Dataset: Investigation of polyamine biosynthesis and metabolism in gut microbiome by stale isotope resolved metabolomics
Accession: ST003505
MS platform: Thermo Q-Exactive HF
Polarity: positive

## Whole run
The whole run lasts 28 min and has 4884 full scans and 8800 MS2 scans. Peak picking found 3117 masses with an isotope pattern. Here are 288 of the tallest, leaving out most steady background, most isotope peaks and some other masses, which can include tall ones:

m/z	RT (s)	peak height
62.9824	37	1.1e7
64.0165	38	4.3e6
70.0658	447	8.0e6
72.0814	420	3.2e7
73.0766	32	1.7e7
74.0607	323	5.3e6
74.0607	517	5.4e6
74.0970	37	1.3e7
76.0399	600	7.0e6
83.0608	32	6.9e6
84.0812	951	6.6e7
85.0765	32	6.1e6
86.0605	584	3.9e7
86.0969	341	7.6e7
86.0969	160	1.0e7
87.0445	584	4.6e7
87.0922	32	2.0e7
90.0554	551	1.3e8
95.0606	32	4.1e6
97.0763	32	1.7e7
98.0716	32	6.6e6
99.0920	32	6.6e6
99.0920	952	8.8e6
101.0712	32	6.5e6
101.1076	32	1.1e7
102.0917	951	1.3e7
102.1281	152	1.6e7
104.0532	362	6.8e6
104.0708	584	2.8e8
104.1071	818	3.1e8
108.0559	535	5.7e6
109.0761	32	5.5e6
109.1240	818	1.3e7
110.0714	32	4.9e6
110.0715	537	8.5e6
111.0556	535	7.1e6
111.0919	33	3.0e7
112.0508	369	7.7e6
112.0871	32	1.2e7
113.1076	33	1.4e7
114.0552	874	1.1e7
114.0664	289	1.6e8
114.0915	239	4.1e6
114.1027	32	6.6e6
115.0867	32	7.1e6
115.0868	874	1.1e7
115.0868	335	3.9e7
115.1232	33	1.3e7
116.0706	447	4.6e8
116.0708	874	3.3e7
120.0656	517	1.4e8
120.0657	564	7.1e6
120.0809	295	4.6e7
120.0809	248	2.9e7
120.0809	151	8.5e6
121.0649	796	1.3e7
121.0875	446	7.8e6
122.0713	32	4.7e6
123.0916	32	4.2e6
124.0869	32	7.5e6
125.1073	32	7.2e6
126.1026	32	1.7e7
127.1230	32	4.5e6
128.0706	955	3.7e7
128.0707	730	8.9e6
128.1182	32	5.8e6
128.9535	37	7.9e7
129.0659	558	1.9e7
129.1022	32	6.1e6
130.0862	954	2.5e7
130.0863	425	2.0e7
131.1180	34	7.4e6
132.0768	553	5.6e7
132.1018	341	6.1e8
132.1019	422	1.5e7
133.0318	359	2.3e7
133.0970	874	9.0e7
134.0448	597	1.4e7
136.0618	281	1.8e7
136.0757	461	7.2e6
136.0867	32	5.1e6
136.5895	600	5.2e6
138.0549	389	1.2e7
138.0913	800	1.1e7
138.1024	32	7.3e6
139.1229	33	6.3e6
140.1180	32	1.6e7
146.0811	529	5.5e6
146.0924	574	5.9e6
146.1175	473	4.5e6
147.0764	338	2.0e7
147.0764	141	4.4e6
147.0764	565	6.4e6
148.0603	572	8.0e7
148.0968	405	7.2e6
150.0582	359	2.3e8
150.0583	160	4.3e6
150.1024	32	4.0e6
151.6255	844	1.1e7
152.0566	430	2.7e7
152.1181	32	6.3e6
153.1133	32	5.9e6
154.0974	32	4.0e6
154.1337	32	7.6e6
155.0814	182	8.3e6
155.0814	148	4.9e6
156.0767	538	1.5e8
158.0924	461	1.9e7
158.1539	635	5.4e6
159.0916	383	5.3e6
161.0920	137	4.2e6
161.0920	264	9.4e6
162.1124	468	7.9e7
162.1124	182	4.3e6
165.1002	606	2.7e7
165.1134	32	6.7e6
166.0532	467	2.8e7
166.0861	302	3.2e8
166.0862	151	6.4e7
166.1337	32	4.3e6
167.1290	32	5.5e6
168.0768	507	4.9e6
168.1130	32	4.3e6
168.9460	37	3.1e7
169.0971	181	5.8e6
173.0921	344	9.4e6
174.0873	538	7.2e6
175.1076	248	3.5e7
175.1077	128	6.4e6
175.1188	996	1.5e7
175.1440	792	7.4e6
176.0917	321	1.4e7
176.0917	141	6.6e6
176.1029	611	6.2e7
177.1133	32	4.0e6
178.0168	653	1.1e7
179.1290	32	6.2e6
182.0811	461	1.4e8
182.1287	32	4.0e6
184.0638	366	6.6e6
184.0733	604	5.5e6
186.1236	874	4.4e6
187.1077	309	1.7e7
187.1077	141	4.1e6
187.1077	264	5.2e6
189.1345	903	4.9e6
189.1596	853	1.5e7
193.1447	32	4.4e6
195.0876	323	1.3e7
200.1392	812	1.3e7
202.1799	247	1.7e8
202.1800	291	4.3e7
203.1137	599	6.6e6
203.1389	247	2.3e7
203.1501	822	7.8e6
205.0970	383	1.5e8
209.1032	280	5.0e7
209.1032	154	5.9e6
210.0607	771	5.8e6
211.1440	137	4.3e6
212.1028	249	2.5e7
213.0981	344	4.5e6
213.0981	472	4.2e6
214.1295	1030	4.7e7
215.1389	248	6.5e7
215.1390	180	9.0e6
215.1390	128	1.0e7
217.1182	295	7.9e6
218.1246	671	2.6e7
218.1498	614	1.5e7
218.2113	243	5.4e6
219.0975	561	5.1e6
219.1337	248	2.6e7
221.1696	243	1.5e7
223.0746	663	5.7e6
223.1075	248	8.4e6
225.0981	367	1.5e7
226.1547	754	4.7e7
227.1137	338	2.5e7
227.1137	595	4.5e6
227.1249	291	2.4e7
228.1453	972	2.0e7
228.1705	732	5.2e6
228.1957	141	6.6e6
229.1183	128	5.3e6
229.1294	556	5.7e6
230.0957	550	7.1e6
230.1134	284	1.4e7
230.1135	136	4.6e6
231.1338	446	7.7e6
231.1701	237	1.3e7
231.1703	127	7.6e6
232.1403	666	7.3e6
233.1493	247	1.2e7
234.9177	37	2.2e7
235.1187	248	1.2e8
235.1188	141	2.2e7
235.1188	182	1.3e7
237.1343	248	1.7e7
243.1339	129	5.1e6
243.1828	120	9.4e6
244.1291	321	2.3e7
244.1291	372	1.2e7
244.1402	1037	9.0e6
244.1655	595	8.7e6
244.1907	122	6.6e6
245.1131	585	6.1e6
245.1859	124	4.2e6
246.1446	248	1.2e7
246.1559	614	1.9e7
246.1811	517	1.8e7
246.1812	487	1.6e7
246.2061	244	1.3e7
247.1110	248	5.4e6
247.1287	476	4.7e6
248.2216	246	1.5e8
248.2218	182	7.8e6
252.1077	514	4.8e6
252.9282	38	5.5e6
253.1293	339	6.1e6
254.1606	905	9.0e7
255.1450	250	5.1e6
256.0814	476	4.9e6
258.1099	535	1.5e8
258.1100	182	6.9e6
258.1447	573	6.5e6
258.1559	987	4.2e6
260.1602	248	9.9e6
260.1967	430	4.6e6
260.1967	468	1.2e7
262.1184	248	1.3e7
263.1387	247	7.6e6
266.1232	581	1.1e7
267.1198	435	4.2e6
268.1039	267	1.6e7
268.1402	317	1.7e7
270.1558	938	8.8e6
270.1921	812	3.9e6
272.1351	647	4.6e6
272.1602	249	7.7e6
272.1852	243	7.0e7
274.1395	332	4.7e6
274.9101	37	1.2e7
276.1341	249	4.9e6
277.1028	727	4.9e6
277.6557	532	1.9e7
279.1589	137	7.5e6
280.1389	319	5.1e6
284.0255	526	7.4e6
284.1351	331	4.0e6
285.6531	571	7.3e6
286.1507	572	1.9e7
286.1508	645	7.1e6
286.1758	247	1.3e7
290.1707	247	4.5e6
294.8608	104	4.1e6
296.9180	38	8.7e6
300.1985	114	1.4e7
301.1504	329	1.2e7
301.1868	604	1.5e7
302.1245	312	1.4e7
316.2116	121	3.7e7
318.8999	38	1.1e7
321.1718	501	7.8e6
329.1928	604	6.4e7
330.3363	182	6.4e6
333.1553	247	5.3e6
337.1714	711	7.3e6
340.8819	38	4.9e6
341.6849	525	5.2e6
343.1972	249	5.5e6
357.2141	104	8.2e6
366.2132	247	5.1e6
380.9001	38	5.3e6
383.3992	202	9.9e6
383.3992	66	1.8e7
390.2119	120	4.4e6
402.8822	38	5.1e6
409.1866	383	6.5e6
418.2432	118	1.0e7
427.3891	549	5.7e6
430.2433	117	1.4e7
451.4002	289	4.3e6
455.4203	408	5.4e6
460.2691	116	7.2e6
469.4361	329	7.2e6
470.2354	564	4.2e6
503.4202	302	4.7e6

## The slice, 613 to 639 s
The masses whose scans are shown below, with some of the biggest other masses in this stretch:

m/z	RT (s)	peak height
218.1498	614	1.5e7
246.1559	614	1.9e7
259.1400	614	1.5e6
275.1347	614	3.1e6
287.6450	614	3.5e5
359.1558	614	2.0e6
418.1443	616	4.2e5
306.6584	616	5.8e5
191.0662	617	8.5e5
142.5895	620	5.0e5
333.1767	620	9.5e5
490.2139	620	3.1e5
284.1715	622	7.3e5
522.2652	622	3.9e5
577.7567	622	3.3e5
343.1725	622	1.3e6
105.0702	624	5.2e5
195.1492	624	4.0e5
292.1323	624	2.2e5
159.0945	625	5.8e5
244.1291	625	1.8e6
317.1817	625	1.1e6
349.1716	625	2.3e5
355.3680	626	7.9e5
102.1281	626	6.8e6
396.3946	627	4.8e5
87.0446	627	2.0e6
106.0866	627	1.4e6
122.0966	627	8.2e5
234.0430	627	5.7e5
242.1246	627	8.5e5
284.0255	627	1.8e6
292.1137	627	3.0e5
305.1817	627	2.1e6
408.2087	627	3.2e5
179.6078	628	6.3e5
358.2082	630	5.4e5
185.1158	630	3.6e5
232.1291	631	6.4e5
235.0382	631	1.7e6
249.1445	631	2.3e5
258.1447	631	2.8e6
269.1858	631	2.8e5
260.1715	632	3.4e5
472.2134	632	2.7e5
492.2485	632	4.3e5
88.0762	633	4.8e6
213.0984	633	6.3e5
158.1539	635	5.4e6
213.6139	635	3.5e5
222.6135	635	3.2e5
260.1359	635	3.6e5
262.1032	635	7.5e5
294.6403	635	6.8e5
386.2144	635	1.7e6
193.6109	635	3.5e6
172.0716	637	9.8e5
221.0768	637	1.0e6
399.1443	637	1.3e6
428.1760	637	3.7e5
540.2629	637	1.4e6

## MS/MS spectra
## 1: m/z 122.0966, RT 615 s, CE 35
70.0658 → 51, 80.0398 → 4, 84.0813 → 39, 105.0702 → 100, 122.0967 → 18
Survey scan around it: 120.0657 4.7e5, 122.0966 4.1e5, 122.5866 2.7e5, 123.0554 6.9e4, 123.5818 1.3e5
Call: Composition C8H12N+; not identified further. (p = 0.99).
Fragment ions: 70.0658 C4H8N+ (loss of C4H4); 84.0813 C5H10N+ (loss of C3H2); 105.0702 C8H9+ (loss of NH3); 122.0967 C8H12N+ (precursor)

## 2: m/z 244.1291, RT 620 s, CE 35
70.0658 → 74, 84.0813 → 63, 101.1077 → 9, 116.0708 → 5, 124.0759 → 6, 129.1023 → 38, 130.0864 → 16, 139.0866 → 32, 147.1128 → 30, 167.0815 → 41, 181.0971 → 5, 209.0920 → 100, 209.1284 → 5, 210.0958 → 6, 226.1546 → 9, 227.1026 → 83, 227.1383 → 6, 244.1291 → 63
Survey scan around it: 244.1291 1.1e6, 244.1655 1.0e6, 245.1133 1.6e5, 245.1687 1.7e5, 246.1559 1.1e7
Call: Tentative composition C10H18N3O4+. (p = 0.81) The spectrum may be mixed.
Fragment ions: 70.0658 C4H8N+; 84.0813 C5H10N+; 101.1077 C5H13N2+; 116.0708 C5H10NO2+; 124.0759 C7H10NO+; 129.1023 C6H13N2O+; 130.0864 C6H12NO2+; 139.0866 C7H11N2O+; 147.1128 C6H15N2O2+ (loss of C4H3NO2); 167.0815 C8H11N2O2+ (loss of C2H7NO2); 181.0971 C9H13N2O2+ (loss of CH5NO2); 209.0920 C10H13N2O3+ (loss of H2O + NH3); 227.1026 C10H15N2O4+ (loss of NH3); 244.1291 C10H18N3O4+ (precursor)

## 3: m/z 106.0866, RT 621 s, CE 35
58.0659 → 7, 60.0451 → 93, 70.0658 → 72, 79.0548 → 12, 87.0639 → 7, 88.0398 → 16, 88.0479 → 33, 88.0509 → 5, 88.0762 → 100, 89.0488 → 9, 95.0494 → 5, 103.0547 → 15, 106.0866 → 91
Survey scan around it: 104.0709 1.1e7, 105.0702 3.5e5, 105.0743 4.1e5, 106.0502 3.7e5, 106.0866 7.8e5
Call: Likely Diethanolamine, OCCNCCO (C4H11NO2, [M+H]+). (p = 0.86). Class: Organonitrogen compounds.
Fragment ions: 58.0659 C3H8N+ (loss of CH4O2); 60.0451 C2H6NO+ (loss of C2H6O); 70.0658 C4H8N+ (loss of 2 H2O); 88.0762 C4H10NO+ (loss of H2O); 106.0866 C4H12NO2+ (precursor)
Candidates for C4H11NO2 [M+H]+, with the chance of each: 0.86 Diethanolamine, OCCNCCO; 0.14 none of these

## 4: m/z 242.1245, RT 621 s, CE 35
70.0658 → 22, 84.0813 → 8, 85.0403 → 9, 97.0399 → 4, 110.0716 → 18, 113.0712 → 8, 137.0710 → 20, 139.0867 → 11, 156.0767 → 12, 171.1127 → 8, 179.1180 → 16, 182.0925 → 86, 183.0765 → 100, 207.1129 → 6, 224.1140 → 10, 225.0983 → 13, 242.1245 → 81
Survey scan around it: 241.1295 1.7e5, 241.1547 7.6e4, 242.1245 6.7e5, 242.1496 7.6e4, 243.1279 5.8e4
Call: Ion C9H16N5O3+, likely [M+H]+ of C9H15N5O3; structure open. (p = 0.92).
Fragment ions: 70.0658 C4H8N+; 84.0813 C5H10N+; 85.0403 C3H5N2O+; 97.0399 C4H5N2O+; 110.0716 C5H8N3+; 113.0712 C5H9N2O+; 137.0710 C7H9N2O+; 139.0867 C7H11N2O+; 156.0767 C6H10N3O2+ (loss of C3H6N2O); 171.1127 C8H15N2O2+ (loss of CHN3O); 179.1180 C8H13N5+•; 182.0925 C8H12N3O2+ (loss of CH4N2O); 183.0765 C8H11N2O3+ (loss of CH5N3); 224.1140 C9H14N5O2+ (loss of H2O); 225.0983 C9H13N4O3+ (loss of NH3); 242.1245 C9H16N5O3+ (precursor)

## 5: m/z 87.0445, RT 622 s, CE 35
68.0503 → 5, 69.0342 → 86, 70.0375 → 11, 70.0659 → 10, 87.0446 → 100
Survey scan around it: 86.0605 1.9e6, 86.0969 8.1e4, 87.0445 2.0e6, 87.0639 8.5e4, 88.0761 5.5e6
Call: Precursor loses H2O to 69.0342. Low-mass fragments fit 69.0342 C4H5O+.

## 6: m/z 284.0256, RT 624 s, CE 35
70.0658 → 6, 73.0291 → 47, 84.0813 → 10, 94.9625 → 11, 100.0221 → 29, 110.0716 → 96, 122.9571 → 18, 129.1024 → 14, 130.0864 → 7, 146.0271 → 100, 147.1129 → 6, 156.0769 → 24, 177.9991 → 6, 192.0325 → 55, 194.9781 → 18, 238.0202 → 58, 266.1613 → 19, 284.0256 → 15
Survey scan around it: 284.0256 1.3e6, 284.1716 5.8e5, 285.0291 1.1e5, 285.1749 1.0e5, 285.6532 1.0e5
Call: Ion C8H14NO6S2+, likely [M+H]+ of C8H13NO6S2; structure open. (p = 0.99).
Fragment ions: 70.0658 C4H8N+; 73.0291 C3H5O2+; 84.0813 C5H10N+; 94.9625 CH3OS2+; 100.0221 C4H6NS+; 122.9571 C2H3O2S2+; 130.0864 C6H12NO2+; 146.0271 C5H8NO2S+; 177.9991 C5H8NO2S2+; 192.0325 C6H10NO4S+ (loss of C2H4O2S); 194.9781 C5H7O4S2+ (loss of C3H7NO2); 238.0202 C7H12NO4S2+ (loss of CH2O2); 284.0256 C8H14NO6S2+ (precursor)
Candidates for C8H13NO6S2 [M+H]+, with the chance of each: 0.18 CC(NC(CSSCC(=O)O)C(=O)O)C(=O)O (in silico); 0.82 none of these

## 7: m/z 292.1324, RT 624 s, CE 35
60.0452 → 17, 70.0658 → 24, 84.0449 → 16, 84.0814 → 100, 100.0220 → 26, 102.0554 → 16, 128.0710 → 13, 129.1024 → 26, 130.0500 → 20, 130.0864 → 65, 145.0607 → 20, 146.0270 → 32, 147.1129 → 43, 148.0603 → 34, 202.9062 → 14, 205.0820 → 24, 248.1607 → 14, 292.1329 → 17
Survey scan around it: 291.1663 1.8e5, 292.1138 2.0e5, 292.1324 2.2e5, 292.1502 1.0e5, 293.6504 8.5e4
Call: Ion C11H22N3O4S+, likely [M+H]+ of C11H21N3O4S; structure open. (p = 0.71) The spectrum may be mixed.
Fragment ions: 60.0452 C2H6NO+; 70.0658 C4H8N+; 84.0449 C4H6NO+; 84.0814 C5H10N+; 100.0220 C4H6NS+; 102.0554 C4H8NO2+; 128.0710 C6H10NO2+; 129.1024 C6H13N2O+; 130.0500 C5H8NO3+; 130.0864 C6H12NO2+; 145.0607 C5H9N2O3+; 146.0270 C5H8NO2S+; 147.1129 C6H15N2O2+; 148.0603 C5H10NO4+; 248.1607 C10H22N3O4+ (loss of CS); 292.1329 C11H22N3O4S+ (precursor)

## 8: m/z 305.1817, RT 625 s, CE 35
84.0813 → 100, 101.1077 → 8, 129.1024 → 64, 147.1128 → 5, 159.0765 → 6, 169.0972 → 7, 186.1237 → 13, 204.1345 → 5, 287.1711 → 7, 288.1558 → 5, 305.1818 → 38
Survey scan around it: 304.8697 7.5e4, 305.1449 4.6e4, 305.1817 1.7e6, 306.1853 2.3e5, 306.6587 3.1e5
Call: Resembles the [M+H]+ spectrum of Lysyl-serine (NCCCCC(N)C(=O)NC(CO)C(=O)O, m/z 234.1448); the precursor differs by +C3H5NO. Ion C12H25N4O5+, neutral C12H24N4O5. The scaffold is a hypothesis.
Fragment ions: 84.0813 C5H10N+; 101.1077 C5H13N2+; 129.1024 C6H13N2O+; 147.1128 C6H15N2O2+; 288.1558 C12H22N3O5+ (loss of NH3); 305.1818 C12H25N4O5+ (precursor)

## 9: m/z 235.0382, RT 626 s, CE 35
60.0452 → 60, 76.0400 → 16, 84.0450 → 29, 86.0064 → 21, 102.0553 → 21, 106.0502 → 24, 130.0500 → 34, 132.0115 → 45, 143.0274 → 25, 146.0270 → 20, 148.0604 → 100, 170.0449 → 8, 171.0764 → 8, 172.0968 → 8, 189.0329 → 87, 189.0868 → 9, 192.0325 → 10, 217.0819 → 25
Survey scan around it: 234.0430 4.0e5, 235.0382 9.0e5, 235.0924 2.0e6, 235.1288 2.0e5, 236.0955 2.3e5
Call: Ion C7H11N2O5S+, likely [M+H]+ of C7H10N2O5S; structure open. (p = 0.99). Class: Carboxylic acids and derivatives.
Fragment ions: 60.0452 C2H6NO+; 76.0400 C2H6NO2+; 84.0450 C4H6NO+; 86.0064 C3H4NS+; 102.0553 C4H8NO2+; 106.0502 C3H8NO3+; 130.0500 C5H8NO3+; 132.0115 C4H6NO2S+; 143.0274 C5H7N2OS+ (loss of C2H4O4); 146.0270 C5H8NO2S+ (loss of C2H3NO3); 148.0604 C5H10NO4+ (loss of C2HNOS); 170.0449 C7H8NO4+ (loss of H3NOS); 171.0764 C7H11N2O3+ (loss of O2S); 189.0329 C6H9N2O3S+ (loss of CH2O2); 192.0325 C6H10NO4S+ (loss of HNCO)
Candidates for C7H10N2O5S [M+H]+, with the chance of each: 0.13 O=C(O)CNC(=O)C1CSC(C(=O)O)N1 (in silico); 0.04 O=C1NC(C(=O)NC(CO)C(=O)O)CS1; 0.83 none of these

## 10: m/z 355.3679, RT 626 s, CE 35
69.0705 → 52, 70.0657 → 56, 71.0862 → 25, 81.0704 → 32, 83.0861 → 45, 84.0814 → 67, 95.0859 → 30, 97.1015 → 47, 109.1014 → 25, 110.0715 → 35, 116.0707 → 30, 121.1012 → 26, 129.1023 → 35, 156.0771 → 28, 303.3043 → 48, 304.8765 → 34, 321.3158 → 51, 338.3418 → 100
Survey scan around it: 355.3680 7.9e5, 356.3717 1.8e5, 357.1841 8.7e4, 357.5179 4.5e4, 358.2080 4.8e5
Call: Tentatively the lipid FA 22:1 amide (C22H43NO, [M+NH4]+). (p = 0.75).
Fragment ions: 69.0705 C5H9+; 70.0657 C4H8N+; 71.0862 C5H11+; 81.0704 C6H9+; 83.0861 C6H11+; 84.0814 C5H10N+; 95.0859 C7H11+; 97.1015 C7H13+; 109.1014 C8H13+; 121.1012 C9H13+; 129.1023 C6H13N2O+; 338.3418 C22H44NO+ (loss of NH3)

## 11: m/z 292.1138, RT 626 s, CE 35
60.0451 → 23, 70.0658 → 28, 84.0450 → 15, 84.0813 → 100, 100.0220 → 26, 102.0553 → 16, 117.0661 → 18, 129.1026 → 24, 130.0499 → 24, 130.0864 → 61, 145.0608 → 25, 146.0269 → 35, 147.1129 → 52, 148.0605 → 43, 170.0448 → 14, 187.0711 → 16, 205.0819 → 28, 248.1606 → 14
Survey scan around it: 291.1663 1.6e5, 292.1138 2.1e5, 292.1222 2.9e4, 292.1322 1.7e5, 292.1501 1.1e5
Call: Tentative composition C10H18N3O7+. (p = 0.58) The spectrum may be mixed.
Fragment ions: 60.0451 C2H6NO+; 70.0658 C4H8N+; 84.0450 C4H6NO+; 84.0813 C5H10N+; 102.0553 C4H8NO2+; 117.0661 C4H9N2O2+; 129.1026 C6H13N2O+; 130.0499 C5H8NO3+; 130.0864 C6H12NO2+; 145.0608 C5H9N2O3+; 147.1129 C6H15N2O2+; 148.0605 C5H10NO4+; 170.0448 C7H8NO4+; 187.0711 C7H11N2O4+; 205.0819 C7H13N2O5+ (loss of C3H5NO2)
Candidates for C10H17N3O7 [M+H]+, with the chance of each: 0.20 Ser-Gly-Glu, NC(CO)C(=O)NCC(=O)NC(CCC(=O)O)C(=O)O; 0.80 none of these

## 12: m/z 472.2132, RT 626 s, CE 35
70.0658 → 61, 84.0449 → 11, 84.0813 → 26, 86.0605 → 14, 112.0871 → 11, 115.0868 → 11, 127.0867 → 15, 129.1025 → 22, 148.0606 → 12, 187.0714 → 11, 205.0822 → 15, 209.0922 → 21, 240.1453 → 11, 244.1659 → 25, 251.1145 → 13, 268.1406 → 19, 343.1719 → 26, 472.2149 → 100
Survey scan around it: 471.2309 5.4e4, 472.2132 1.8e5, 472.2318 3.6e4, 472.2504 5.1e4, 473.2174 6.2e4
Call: Precursor loses C5H7NO3 to 343.1719. Formula candidates: C17H34N3O12+ 0.70. Top candidate: [M+H]+ of C17H33N3O12. If C17H34N3O12+: fragments: 343.1719 C12H27N2O9+, 268.1406 C10H22NO7+, 244.1659 C11H22N3O3+, 240.1453 C9H22NO6+, 209.0922 C10H13N2O3+, 205.0822 C7H13N2O5+, 187.0714 C7H11N2O4+, 148.0606 C5H10NO4+, 129.1025 C6H13N2O+, 127.0867 C6H11N2O+, 115.0868 C5H11N2O+, 112.0871 C5H10N3+, 86.0605 C4H8NO+, 84.0813 C5H10N+, 84.0449 C4H6NO+, 70.0658 C4H8N+.

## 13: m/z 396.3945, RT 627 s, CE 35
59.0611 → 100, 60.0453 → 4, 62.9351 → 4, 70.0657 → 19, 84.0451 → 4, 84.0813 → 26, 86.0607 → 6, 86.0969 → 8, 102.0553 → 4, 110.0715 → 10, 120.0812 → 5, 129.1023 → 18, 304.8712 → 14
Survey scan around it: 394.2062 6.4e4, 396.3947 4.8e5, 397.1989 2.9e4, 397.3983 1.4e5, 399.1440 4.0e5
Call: Tentative composition C24H50N3O+. This ion alone may not settle the call. (p = 0.83).
Fragment ions: 59.0611 C2H7N2+; 60.0453 C2H6NO+; 70.0657 C4H8N+; 84.0451 C4H6NO+; 84.0813 C5H10N+; 86.0607 C4H8NO+; 86.0969 C5H12N+; 110.0715 C5H8N3+; 120.0812 C8H10N+; 129.1023 C6H13N2O+

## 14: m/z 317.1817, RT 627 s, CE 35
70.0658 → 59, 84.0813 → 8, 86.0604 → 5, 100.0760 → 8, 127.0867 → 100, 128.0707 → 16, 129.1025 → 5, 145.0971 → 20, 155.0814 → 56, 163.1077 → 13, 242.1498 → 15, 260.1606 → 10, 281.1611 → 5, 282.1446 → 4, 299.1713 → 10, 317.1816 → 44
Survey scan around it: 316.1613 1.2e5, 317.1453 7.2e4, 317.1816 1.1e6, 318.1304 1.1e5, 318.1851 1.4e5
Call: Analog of H-Gly-Pro-Gly-NH2 (NCC(=O)N1CCCC1C(=O)NCC(N)=O); mass difference +88.0524, +C4H8O2. That gives C13H24N4O5 ([M+H]+). The scaffold is a hypothesis.
Fragment ions: 70.0658 C4H8N+; 127.0867 C6H11N2O+; 128.0707 C6H10NO2+; 155.0814 C7H11N2O2+; 163.1077 C6H15N2O3+; 260.1606 C11H22N3O4+ (loss of C2H3NO); 299.1713 C13H23N4O4+ (loss of H2O); 317.1816 C13H25N4O5+ (precursor)

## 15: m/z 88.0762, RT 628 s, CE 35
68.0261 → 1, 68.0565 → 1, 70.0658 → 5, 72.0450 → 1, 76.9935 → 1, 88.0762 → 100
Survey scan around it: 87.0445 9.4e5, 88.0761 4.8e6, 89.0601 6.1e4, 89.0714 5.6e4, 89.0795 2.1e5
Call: Precursor loses H2O to 70.0658. Low-mass fragments fit 72.0450 C3H6NO+.

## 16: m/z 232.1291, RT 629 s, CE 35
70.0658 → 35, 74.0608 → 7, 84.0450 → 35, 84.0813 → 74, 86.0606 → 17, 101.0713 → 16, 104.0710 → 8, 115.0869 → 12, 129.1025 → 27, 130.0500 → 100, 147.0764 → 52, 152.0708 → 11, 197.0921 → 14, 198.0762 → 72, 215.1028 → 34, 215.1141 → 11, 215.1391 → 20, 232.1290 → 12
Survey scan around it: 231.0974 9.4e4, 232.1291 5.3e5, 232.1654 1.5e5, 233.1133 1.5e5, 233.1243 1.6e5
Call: Ion C9H18N3O4+, likely [M+H]+ of C9H17N3O4; structure open. (p = 0.96).
Fragment ions: 70.0658 C4H8N+; 74.0608 C3H8NO+; 84.0450 C4H6NO+; 84.0813 C5H10N+; 86.0606 C4H8NO+; 101.0713 C4H9N2O+; 104.0710 C4H10NO2+; 115.0869 C5H11N2O+; 129.1025 C6H13N2O+; 130.0500 C5H8NO3+; 147.0764 C5H11N2O3+ (loss of C4H7NO); 152.0708 C8H10NO2+; 197.0921 C9H13N2O3+ (loss of H2O + NH3); 215.1028 C9H15N2O4+ (loss of NH3); 232.1290 C9H18N3O4+ (precursor)

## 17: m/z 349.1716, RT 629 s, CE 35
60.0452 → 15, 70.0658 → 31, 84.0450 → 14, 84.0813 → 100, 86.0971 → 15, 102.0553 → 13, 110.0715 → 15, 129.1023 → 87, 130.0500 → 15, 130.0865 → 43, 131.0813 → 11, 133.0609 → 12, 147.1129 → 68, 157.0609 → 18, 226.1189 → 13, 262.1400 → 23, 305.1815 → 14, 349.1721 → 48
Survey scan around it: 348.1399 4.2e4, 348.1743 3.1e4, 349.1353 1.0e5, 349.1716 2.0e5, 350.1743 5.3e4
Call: [M+H]+ of C13H24N4O7; a weak lead is aspartylseryllysine, NCCCCC(NC(=O)C(CO)NC(=O)C(N)CC(=O)O)C(=O)O or something close to it. (p = 0.51).
Fragment ions: 60.0452 C2H6NO+; 70.0658 C4H8N+; 84.0450 C4H6NO+; 84.0813 C5H10N+; 86.0971 C5H12N+; 102.0553 C4H8NO2+; 110.0715 C5H8N3+; 129.1023 C6H13N2O+; 130.0500 C5H8NO3+; 130.0865 C6H12NO2+; 131.0813 C5H11N2O2+; 133.0609 C4H9N2O3+; 147.1129 C6H15N2O2+; 157.0609 C6H9N2O3+; 226.1189 C10H16N3O3+; 262.1400 C10H20N3O5+ (loss of C3H5NO2); 349.1721 C13H25N4O7+ (precursor)

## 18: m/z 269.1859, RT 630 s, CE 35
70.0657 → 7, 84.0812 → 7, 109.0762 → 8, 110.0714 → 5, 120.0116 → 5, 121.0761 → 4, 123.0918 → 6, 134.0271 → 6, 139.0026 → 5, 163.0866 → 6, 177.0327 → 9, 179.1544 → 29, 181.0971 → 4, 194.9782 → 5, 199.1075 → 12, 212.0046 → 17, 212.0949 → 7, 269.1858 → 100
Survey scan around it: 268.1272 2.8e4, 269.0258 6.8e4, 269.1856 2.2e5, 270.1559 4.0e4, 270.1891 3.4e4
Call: Low-mass fragments fit 123.0918 C7H11N2+, 121.0761 C7H9N2+, 109.0762 C6H9N2+, 84.0812 C5H10N+, 70.0657 C4H8N+.

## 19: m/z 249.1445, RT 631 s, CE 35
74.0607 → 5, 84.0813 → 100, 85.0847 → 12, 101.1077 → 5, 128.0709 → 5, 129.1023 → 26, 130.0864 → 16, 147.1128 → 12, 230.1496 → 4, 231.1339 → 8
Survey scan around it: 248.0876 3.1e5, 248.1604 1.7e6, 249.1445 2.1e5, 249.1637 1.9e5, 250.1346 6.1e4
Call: Ion C10H21N2O5+, likely [M+H]+ of C10H20N2O5; structure open. (p = 0.87) The spectrum may be mixed.
Fragment ions: 74.0607 C3H8NO+; 84.0813 C5H10N+; 101.1077 C5H13N2+; 128.0709 C6H10NO2+; 129.1023 C6H13N2O+; 130.0864 C6H12NO2+; 147.1128 C6H15N2O2+; 231.1339 C10H19N2O4+ (loss of H2O)
Candidates for C10H20N2O5 [M+H]+, with the chance of each: 0.09 NCCCCC(NC(=O)CC(O)CO)C(=O)O (in silico); 0.04 CC(O)C(O)C(=O)NC(CCCCN)C(=O)O (in silico); 0.87 none of these

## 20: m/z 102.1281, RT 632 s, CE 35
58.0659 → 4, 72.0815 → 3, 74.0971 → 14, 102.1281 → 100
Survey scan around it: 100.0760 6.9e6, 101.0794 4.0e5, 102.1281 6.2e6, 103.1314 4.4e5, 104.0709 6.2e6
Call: Tentatively Triethylamine, CCN(CC)CC (C6H15N, [M+H]+). (p = 0.55).
Fragment ions: 58.0659 C3H8N+ (loss of C3H8); 72.0815 C4H10N+ (loss of C2H6); 74.0971 C4H12N+ (loss of C2H4); 102.1281 C6H16N+ (precursor)
Candidates for C6H15N [M+H]+, with the chance of each: 0.55 Triethylamine, CCN(CC)CC; 0.45 none of these

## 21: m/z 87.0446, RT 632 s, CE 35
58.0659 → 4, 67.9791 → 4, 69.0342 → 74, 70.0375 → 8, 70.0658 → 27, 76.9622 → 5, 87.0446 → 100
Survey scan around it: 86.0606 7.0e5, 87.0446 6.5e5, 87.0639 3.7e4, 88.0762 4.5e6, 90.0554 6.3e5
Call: Precursor loses H2O to 69.0342. Low-mass fragments fit 69.0342 C4H5O+.

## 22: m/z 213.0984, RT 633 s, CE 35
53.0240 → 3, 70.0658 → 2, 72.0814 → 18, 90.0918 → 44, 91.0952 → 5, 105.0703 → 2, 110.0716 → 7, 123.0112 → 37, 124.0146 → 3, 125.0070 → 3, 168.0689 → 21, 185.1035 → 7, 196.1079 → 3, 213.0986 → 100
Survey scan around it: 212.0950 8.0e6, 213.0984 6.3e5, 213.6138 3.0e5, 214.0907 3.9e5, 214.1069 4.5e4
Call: Composition C7H18NO4S+; not identified further. What was isolated is the M+1 isotope of that ion. (p = 0.98)

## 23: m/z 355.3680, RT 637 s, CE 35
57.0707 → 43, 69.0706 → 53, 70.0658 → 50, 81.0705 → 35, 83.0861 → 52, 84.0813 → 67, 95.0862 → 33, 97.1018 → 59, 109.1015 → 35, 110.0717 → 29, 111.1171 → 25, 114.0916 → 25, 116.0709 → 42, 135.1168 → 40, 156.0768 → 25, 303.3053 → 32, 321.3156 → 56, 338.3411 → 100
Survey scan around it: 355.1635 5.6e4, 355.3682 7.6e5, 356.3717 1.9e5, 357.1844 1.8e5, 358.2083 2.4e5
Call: Composition C22H47N2O+; not identified further. (p = 0.93).
Fragment ions: 57.0707 C4H9+; 69.0706 C5H9+; 70.0658 C4H8N+; 81.0705 C6H9+; 83.0861 C6H11+; 84.0813 C5H10N+; 95.0862 C7H11+; 97.1018 C7H13+; 109.1015 C8H13+; 111.1171 C8H15+; 114.0916 C6H12NO+; 135.1168 C10H15+

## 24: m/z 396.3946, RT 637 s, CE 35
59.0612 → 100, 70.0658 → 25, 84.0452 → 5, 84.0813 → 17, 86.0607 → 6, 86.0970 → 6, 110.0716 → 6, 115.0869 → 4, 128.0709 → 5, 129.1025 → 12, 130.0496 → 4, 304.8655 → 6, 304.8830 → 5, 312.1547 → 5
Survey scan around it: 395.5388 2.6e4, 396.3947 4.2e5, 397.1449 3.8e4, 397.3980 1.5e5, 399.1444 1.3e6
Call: Tentative composition C24H50N3O+. This ion alone may not settle the call. (p = 0.89).
Fragment ions: 59.0612 C2H7N2+; 70.0658 C4H8N+; 84.0452 C4H6NO+; 84.0813 C5H10N+; 86.0607 C4H8NO+; 86.0970 C5H12N+; 110.0716 C5H8N3+; 115.0869 C5H11N2O+; 129.1025 C6H13N2O+

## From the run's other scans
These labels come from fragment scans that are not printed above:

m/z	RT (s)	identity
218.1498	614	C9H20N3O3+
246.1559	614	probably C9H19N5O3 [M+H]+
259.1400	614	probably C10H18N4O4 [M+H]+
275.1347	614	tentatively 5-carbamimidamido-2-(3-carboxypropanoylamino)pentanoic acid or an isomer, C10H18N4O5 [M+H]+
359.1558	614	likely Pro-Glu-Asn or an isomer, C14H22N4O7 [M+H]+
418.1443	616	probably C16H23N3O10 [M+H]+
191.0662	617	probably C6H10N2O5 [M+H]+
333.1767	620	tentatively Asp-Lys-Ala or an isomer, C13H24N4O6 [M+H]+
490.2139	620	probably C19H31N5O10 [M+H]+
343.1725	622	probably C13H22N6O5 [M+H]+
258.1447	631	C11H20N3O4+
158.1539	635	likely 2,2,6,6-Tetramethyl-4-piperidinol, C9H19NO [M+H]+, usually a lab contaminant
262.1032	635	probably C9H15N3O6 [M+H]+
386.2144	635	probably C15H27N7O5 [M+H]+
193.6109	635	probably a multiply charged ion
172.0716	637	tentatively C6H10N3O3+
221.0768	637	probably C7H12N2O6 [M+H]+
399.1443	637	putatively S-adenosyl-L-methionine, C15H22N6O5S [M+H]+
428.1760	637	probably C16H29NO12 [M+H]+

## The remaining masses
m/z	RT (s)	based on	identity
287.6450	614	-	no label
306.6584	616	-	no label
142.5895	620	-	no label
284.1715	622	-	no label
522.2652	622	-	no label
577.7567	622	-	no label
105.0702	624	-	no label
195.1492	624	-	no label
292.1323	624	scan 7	probably C11H21N3O4S [M+H]+ (the spectrum may be mixed)
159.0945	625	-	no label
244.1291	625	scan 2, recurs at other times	tentatively C10H18N3O4+ (the spectrum may be mixed) (perhaps background, or a peak's tail)
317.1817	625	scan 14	probably C13H24N4O5 [M+H]+
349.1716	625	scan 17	tentatively aspartylseryllysine or an isomer, C13H24N4O7 [M+H]+
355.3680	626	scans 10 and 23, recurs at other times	tentatively FA 22:1 amide, C22H43NO [M+NH4]+, usually a lab contaminant (perhaps background, or a peak's tail)
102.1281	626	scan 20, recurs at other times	tentatively Triethylamine, C6H15N [M+H]+, usually a lab contaminant (perhaps background, or a peak's tail)
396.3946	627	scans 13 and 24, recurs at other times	tentatively C24H50N3O+ (perhaps background, or a peak's tail)
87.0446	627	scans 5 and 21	no label
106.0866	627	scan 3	likely Diethanolamine, C4H11NO2 [M+H]+, usually a lab contaminant
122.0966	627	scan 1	C8H12N+
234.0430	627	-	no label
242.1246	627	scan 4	probably C9H15N5O3 [M+H]+
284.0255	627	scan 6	probably C8H13NO6S2 [M+H]+
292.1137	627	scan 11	tentatively C10H18N3O7+ (the spectrum may be mixed)
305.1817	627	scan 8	probably C12H24N4O5 [M+H]+
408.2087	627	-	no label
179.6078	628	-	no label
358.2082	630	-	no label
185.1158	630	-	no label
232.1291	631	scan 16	probably C9H17N3O4 [M+H]+
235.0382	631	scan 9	probably C7H10N2O5S [M+H]+
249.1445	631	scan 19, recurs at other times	probably C10H20N2O5 [M+H]+ (the spectrum may be mixed) (perhaps background, or a peak's tail)
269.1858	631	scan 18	no label
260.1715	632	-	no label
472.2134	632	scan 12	no label
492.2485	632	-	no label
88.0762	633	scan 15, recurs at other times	no label (perhaps background, or a peak's tail)
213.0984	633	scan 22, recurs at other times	perhaps an isotope peak of C7H18NO4S+ (perhaps background, or a peak's tail)
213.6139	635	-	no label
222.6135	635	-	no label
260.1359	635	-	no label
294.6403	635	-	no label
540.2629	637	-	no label